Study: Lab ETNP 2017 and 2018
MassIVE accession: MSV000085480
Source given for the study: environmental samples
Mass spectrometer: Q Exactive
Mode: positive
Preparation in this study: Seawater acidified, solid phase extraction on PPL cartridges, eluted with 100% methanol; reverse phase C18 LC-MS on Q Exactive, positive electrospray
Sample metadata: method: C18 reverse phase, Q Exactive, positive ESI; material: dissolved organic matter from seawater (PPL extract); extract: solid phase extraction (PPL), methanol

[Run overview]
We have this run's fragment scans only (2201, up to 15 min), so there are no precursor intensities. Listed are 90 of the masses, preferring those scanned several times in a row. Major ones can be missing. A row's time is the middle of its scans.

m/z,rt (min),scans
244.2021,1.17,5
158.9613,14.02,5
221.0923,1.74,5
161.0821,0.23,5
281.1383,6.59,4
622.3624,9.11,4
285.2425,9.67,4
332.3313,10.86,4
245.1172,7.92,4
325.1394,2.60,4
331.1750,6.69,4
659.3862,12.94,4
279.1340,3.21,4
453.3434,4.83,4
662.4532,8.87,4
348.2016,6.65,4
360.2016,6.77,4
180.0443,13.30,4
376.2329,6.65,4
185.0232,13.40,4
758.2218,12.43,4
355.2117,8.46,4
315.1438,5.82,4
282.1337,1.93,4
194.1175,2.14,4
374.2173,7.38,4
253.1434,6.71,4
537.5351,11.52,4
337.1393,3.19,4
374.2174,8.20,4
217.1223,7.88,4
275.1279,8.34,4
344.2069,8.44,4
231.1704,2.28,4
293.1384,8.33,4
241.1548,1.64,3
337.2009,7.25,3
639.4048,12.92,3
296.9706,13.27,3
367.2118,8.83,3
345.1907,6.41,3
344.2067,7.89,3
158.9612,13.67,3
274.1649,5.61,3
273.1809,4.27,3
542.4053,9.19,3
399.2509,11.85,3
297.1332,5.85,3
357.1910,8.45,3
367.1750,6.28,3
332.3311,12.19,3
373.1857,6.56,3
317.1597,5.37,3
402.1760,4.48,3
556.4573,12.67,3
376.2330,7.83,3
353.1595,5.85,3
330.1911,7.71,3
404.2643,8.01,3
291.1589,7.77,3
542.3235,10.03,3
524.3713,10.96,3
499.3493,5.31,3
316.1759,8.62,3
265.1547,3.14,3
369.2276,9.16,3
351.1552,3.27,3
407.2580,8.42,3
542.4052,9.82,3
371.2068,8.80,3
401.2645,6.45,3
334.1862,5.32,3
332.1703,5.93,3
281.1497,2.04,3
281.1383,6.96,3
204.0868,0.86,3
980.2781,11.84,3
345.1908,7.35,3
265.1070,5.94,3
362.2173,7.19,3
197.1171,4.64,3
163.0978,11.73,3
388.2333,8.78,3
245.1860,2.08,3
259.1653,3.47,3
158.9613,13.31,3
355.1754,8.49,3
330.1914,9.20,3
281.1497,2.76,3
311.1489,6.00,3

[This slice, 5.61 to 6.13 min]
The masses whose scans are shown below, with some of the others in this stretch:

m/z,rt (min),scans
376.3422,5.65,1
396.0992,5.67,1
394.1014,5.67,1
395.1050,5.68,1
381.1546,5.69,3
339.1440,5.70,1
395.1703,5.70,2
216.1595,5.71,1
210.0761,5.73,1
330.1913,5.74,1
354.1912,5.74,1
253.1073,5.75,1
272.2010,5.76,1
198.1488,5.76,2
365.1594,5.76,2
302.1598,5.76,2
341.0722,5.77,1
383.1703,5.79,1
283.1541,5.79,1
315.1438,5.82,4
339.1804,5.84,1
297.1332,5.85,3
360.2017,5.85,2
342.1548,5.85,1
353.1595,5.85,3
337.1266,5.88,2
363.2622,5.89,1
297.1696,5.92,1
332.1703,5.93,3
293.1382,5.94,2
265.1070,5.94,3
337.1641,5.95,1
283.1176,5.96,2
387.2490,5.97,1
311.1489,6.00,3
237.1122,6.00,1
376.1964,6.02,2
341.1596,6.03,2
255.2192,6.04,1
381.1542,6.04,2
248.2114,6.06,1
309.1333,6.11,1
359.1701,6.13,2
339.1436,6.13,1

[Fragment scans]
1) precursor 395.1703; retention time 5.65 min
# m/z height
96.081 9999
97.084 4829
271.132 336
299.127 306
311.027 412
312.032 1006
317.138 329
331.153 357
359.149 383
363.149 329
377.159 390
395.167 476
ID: Likely metal adduct ion.

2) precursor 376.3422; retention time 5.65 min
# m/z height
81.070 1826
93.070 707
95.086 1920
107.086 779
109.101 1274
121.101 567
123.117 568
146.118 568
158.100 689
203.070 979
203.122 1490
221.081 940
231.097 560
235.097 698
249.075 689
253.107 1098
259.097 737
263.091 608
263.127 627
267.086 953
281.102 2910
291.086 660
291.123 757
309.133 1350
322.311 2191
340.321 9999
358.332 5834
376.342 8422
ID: Best ion formula, uncertain: C21H46NO4+.
Peaks: 81.070 C6H9+ | 93.070 C7H9+ | 95.086 C7H11+ | 107.086 C8H11+ | 109.101 C8H13+ | 121.101 C9H13+ | 123.117 C9H15+ | 146.118 C7H16NO2+ | 322.311 C21H40NO+ (loss of 3 H2O) | 340.321 C21H42NO2+ (loss of 2 H2O) | 358.332 C21H44NO3+ (loss of H2O) | 376.342 C21H46NO4+ (precursor)

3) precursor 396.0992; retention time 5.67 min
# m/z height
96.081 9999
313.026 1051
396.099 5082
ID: Tentative formulas, best first: C21H19NO5P+ 0.75; C14H23ClN3O6S+ 0.15. If C21H19NO5P+: fragment formulas: 313.026 C16H10O5P+, 96.081 C6H10N+.

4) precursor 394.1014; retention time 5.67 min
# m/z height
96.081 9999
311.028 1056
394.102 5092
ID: Tentative formulas, best first: C20H19ClF2NO3+ 0.50; C19H19F2NO4P+ 0.43. Top candidate: [M+H]+ of C20H18ClF2NO3. If C20H19ClF2NO3+: peaks explained: 311.028 C15H10ClF2O3+, 96.081 C6H10N+.

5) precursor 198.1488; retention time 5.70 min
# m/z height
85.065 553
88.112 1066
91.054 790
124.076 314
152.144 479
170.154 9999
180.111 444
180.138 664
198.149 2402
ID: The ion is C11H20NO2+.
Peaks: 85.065 C5H9O+ (loss of C6H11NO) | 88.112 C5H14N+ (loss of C6H6O2) | 91.054 C7H7+ | 152.144 C10H18N+ (loss of CH2O2) | 170.154 C10H20NO+ (loss of CO) | 180.138 C11H18NO+ (loss of H2O) | 198.149 C11H20NO2+ (precursor)

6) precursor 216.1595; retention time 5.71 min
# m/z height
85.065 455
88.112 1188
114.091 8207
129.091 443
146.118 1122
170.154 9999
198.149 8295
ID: Ion C11H22NO3+, likely [M+H]+ of C11H21NO3; structure open.
Peaks: 85.065 C5H9O+ (loss of C6H13NO2) | 88.112 C5H14N+ (loss of C6H8O3) | 114.091 C6H12NO+ (loss of C5H10O2) | 129.091 C7H13O2+ (loss of C4H9NO) | 146.118 C7H16NO2+ (loss of C4H6O) | 170.154 C10H20NO+ (loss of CH2O2) | 198.149 C11H20NO2+ (loss of H2O)
Chance of each structure for C11H21NO3 [M+H]+: 0.19 6-oxo-6-(pentylamino)hexanoic acid, CCCCCNC(=O)CCCCC(=O)O | 0.04 6-(2-methylbutylamino)-6-oxohexanoic acid, CCC(C)CNC(=O)CCCCC(=O)O | 0.03 6-(3-methylbutylamino)-6-oxohexanoic acid, CC(C)CCNC(=O)CCCCC(=O)O | 0.74 something else

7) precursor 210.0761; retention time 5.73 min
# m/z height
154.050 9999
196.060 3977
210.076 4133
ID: Ion C10H12NO4+, likely [M+H]+ of C10H11NO4; structure open.
Peaks: 154.050 C7H8NO3+ (loss of C3H4O) | 196.060 C9H10NO4+ (loss of CH2) | 210.076 C10H12NO4+ (precursor)

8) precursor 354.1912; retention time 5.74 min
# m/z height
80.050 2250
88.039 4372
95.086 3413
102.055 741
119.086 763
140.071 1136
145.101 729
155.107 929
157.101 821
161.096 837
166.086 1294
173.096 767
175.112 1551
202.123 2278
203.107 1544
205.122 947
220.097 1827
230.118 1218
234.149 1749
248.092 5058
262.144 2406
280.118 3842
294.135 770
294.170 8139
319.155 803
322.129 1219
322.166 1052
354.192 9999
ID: Ion C18H28NO6+, likely [M+H]+ of C18H27NO6; structure open.
Peaks: 80.050 C5H6N+ | 88.039 C3H6NO2+ | 95.086 C7H11+ | 102.055 C4H8NO2+ | 119.086 C9H11+ | 140.071 C7H10NO2+ | 145.101 C11H13+ | 155.107 C9H15O2+ (loss of C9H13NO4) | 157.101 C12H13+ (loss of C6H15NO6) | 161.096 C11H13O+ (loss of C7H15NO5) | 166.086 C9H12NO2+ (loss of C9H16O4) | 173.096 C12H13O+ (loss of C6H15NO5) | 175.112 C12H15O+ (loss of C6H13NO5) | 202.123 C13H16NO+ (loss of C5H12O5) | 203.107 C13H15O2+ (loss of C5H13NO4) | 205.122 C13H17O2+ (loss of C5H11NO4) | 220.097 C12H14NO3+ (loss of C6H14O3) | 234.149 C14H20NO2+ (loss of C4H8O4) | 262.144 C15H20NO3+ (loss of C3H8O3) | 280.118 C14H18NO5+ (loss of C4H10O) | 294.170 C16H24NO4+ (loss of C2H4O2) | 319.155 C18H23O5+ (loss of H2O + NH3) | 322.166 C17H24NO5+ (loss of CH4O) | 354.192 C18H28NO6+ (precursor)
Chance of each structure for C18H27NO6 [M+H]+: 0.14 COC(=O)CC1C(C(C)=CC=CC(C)C(=O)OC)CNC1C(=O)OC (in silico) | 0.86 something else

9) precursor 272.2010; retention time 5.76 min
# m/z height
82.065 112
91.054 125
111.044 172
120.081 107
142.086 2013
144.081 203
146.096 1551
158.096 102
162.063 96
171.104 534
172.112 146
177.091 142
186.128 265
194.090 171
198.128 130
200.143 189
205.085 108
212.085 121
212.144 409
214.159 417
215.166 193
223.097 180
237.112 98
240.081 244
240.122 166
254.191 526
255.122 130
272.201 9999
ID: Ion C18H26NO+, likely [M+H]+ of C18H25NO; structure open.
Peaks: 82.065 C5H8N+ (loss of C13H18O) | 91.054 C7H7+ (loss of C11H19NO) | 120.081 C8H10N+ (loss of C10H16O) | 144.081 C10H10N+ (loss of C8H16O) | 146.096 C10H12N+ (loss of C8H14O) | 158.096 C11H12N+ (loss of C7H14O) | 171.104 C12H13N+• | 172.112 C12H14N+ (loss of C6H12O) | 186.128 C13H16N+ (loss of C5H10O) | 198.128 C14H16N+ (loss of C4H10O) | 200.143 C14H18N+ (loss of C4H8O) | 212.144 C15H18N+ (loss of C3H8O) | 214.159 C15H20N+ (loss of C3H6O) | 254.191 C18H24N+ (loss of H2O) | 272.201 C18H26NO+ (precursor)

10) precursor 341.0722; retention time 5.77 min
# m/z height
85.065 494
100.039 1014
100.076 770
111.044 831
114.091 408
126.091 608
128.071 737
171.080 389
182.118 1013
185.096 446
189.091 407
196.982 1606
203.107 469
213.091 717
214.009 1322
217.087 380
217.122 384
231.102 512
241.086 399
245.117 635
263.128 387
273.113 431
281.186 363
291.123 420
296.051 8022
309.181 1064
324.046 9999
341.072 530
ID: Neutral losses: NH3 to 324.046, CH3NO to 296.051. Tentative formulas, best first: C15H18ClN2O3S+ 0.61. Top candidate: [M+H]+ of C15H17ClN2O3S. If C15H18ClN2O3S+: assigned ions: 324.046 C15H15ClNO3S+, 296.051 C14H15ClNO2S+, 245.117 C15H17O3+, 231.102 C14H15O3+, 214.009 C9H9ClNOS+, 213.091 C14H13O2+, 203.107 C13H15O2+, 196.982 C9H6ClOS+, 189.091 C12H13O2+, 185.096 C13H13O+, 182.118 C10H16NO2+, 128.071 C6H10NO2+, 126.091 C7H12NO+, 114.091 C6H12NO+, 111.044 C6H7O2+, 100.076 C5H10NO+, 100.039 C4H6NO2+, 85.065 C5H9O+.

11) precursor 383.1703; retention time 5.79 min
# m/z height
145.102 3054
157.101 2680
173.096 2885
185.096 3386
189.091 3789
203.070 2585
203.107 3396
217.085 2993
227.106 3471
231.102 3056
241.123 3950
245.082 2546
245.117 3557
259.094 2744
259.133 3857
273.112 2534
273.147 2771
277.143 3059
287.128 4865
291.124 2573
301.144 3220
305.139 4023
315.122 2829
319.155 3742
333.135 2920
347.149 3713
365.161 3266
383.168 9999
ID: Ion C19H27O8+, likely [M+H]+ of C19H26O8; structure open.
Peaks: 145.102 C11H13+ | 157.101 C12H13+ | 173.096 C12H13O+ | 185.096 C13H13O+ (loss of C6H14O7) | 189.091 C12H13O2+ (loss of C7H14O6) | 203.070 C12H11O3+ (loss of C7H16O5) | 203.107 C13H15O2+ (loss of C6H12O6) | 217.085 C13H13O3+ (loss of C6H14O5) | 231.102 C14H15O3+ (loss of C5H12O5) | 241.123 C16H17O2+ | 245.117 C15H17O3+ (loss of C4H10O5) | 259.133 C16H19O3+ (loss of C3H8O5) | 273.112 C16H17O4+ | 277.143 C16H21O4+ (loss of C3H6O4) | 287.128 C17H19O4+ | 291.124 C16H19O5+ (loss of C3H8O3) | 301.144 C18H21O4+ | 305.139 C17H21O5+ (loss of C2H6O3) | 315.122 C18H19O5+ | 319.155 C18H23O5+ (loss of CH2O2 + H2O) | 347.149 C19H23O6+ (loss of 2 H2O) | 365.161 C19H25O7+ (loss of H2O) | 383.168 C19H27O8+ (precursor)

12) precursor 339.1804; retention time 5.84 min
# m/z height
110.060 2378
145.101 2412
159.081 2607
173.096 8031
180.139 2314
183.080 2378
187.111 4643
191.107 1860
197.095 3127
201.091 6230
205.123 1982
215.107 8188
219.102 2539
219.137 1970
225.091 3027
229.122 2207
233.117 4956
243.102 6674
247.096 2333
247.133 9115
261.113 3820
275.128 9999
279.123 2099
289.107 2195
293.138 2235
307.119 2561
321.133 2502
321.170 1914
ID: Ion C18H27O6+, likely [M+H]+ of C18H26O6; structure open.
Peaks: 145.101 C11H13+ (loss of C7H14O6) | 159.081 C11H11O+ (loss of C7H16O5) | 173.096 C12H13O+ (loss of C6H14O5) | 183.080 C13H11O+ | 187.111 C13H15O+ (loss of C5H12O5) | 191.107 C12H15O2+ (loss of C6H12O4) | 205.123 C13H17O2+ (loss of C5H10O4) | 219.102 C13H15O3+ (loss of C5H12O3) | 225.091 C15H13O2+ | 229.122 C15H17O2+ | 233.117 C14H17O3+ (loss of C4H10O3) | 243.102 C15H15O3+ | 247.133 C15H19O3+ (loss of C3H8O3) | 261.113 C15H17O4+ | 275.128 C16H19O4+ | 279.123 C15H19O5+ (loss of C3H8O) | 293.138 C16H21O5+ (loss of C2H6O) | 321.170 C18H25O5+ (loss of H2O)

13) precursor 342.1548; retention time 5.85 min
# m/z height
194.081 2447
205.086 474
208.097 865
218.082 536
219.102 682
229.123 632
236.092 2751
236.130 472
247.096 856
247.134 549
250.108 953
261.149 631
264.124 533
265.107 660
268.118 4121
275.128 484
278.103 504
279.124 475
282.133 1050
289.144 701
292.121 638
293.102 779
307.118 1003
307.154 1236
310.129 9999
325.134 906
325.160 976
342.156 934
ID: Ion C16H24NO7+, likely [M+H]+ of C16H23NO7; structure open.
Peaks: 194.081 C10H12NO3+ (loss of C6H12O4) | 205.086 C12H13O3+ (loss of C4H11NO4) | 208.097 C11H14NO3+ (loss of C5H10O4) | 219.102 C13H15O3+ (loss of C3H9NO4) | 229.123 C15H17O2+ | 236.092 C12H14NO4+ (loss of C4H10O3) | 247.096 C14H15O4+ | 247.134 C15H19O3+ (loss of CH5NO4) | 250.108 C13H16NO4+ (loss of C3H8O3) | 265.107 C14H17O5+ (loss of C2H7NO2) | 268.118 C13H18NO5+ (loss of C3H6O2) | 278.103 C14H16NO5+ | 279.124 C15H19O5+ (loss of CH5NO2) | 282.133 C14H20NO5+ (loss of C2H4O2) | 293.102 C15H17O6+ | 307.118 C16H19O6+ (loss of H2O + NH3) | 310.129 C15H20NO6+ (loss of CH4O) | 342.156 C16H24NO7+ (precursor)

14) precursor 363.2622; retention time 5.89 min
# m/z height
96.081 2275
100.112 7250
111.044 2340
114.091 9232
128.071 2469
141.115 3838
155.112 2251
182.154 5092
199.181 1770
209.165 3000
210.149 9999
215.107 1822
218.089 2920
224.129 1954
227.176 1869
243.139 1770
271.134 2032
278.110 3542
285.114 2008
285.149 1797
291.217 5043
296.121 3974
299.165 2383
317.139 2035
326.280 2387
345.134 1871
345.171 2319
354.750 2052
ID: Small ions: 128.071 C6H10NO2+, 114.091 C6H12NO+, 111.044 C6H7O2+, 100.112 C6H14N+, 96.081 C6H10N+.

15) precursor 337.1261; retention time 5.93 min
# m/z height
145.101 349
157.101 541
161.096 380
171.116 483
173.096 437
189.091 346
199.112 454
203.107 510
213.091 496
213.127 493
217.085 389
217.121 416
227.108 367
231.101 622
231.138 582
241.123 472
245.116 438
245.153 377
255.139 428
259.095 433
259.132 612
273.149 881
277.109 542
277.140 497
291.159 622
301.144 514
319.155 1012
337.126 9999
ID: The ion is C15H22NaO7+. This ion alone may not settle the call.

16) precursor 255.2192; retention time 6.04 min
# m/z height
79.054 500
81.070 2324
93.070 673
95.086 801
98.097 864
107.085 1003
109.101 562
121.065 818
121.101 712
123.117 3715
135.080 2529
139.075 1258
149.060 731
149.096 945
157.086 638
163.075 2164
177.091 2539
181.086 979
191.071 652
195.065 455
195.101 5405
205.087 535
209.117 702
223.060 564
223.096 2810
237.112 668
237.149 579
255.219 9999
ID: Small ions: 98.097 C6H12N+.

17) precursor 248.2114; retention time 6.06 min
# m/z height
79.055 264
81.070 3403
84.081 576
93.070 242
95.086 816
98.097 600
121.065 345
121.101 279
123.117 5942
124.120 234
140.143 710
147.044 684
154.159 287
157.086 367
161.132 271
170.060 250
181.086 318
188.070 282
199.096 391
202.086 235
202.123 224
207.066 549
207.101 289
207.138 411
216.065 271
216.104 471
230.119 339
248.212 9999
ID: Ion C15H26N3+, likely [M+H]+ of C15H25N3; structure open.
Peaks: 79.055 C6H7+ (loss of C9H19N3) | 81.070 C6H9+ (loss of C9H17N3) | 84.081 C5H10N+ (loss of C10H16N2) | 93.070 C7H9+ (loss of C8H17N3) | 95.086 C7H11+ (loss of C8H15N3) | 98.097 C6H12N+ (loss of C9H14N2) | 121.101 C9H13+ (loss of C6H13N3) | 123.117 C9H15+ (loss of C6H11N3) | 140.143 C9H18N+ (loss of C6H8N2) | 154.159 C10H20N+ (loss of C5H6N2) | 161.132 C12H17+ (loss of C3H9N3) | 248.212 C15H26N3+ (precursor)

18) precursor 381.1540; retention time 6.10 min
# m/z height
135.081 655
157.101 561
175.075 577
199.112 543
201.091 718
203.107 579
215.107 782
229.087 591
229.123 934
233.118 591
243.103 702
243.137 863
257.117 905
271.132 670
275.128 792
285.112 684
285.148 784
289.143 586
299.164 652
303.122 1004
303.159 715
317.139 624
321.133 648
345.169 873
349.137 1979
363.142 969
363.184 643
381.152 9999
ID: Neutral losses: C2H4O2 to 321.133, CH2O2 + H2O to 317.139, C6H12O6 to 201.091. Small ions: 157.101 C12H13+, 135.081 C9H11O+.

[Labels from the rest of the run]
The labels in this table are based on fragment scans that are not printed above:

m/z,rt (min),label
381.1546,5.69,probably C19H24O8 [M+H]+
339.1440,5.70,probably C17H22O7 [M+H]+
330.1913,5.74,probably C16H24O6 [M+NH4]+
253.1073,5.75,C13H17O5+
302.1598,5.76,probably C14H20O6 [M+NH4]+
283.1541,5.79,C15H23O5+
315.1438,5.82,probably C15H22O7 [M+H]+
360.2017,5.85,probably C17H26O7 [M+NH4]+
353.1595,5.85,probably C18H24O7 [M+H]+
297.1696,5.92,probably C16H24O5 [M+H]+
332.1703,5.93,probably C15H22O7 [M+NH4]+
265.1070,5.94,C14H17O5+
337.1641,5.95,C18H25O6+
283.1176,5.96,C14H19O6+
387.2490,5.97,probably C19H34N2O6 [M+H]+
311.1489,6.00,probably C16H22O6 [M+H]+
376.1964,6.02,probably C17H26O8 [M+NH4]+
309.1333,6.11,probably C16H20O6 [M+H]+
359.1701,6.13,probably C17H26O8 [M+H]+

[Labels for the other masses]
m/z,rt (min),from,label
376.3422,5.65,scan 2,tentatively C21H46NO4+
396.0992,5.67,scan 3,unknown
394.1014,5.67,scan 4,unknown
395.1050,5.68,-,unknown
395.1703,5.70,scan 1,probably a metal adduct ion
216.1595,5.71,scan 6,probably C11H21NO3 [M+H]+
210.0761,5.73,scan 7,probably C10H11NO4 [M+H]+
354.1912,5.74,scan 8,probably C18H27NO6 [M+H]+
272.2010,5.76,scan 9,probably C18H25NO [M+H]+
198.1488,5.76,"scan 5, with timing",probably [M+H-H2O]+ of the molecule that gives 216.1595 (C11H21NO3)
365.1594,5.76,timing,probably [M+H-H2O]+ of the molecule that gives 383.1703 (C19H26O8)
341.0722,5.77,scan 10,unknown
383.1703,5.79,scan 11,probably C19H26O8 [M+H]+
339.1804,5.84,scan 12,probably C18H26O6 [M+H]+
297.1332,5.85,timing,probably [M+H-H2O]+ of the molecule that gives 332.1703 (C15H22O7)
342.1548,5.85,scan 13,probably C16H23NO7 [M+H]+
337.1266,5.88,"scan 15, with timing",probably [M+Na]+ of the molecule that gives 315.1438 (C15H22O7)
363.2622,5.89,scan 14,unknown
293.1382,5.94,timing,probably [M+H-H2O]+ of the molecule that gives 311.1489 (C16H22O6)
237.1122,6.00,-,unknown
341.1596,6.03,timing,probably [M+H-H2O]+ of the molecule that gives 376.1964 (C17H26O8)
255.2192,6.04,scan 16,unknown
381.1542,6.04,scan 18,unknown
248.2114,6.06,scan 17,probably C15H25N3 [M+H]+
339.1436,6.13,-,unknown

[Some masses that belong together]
- At 5.71 min, 2 masses probably come from one molecule, C11H21NO3: 216.1595 [M+H]+ and 198.1488 [M+H-H2O]+.
- At 5.79 min, 2 masses probably come from one molecule, C19H26O8: 383.1703 [M+H]+ and 365.1594 [M+H-H2O]+.
- At 5.82 min, 2 masses probably come from one molecule, C15H22O7: 315.1438 [M+H]+ and 337.1266 [M+Na]+.
- At 5.93 min, 2 masses probably come from one molecule, C15H22O7: 332.1703 [M+NH4]+ and 297.1332 [M+H-H2O]+.
- At 6.00 min, 2 masses probably come from one molecule, C16H22O6: 311.1489 [M+H]+ and 293.1382 [M+H-H2O]+.
- At 6.02 min, 2 masses probably come from one molecule, C17H26O8: 376.1964 [M+NH4]+ and 341.1596 [M+H-H2O]+.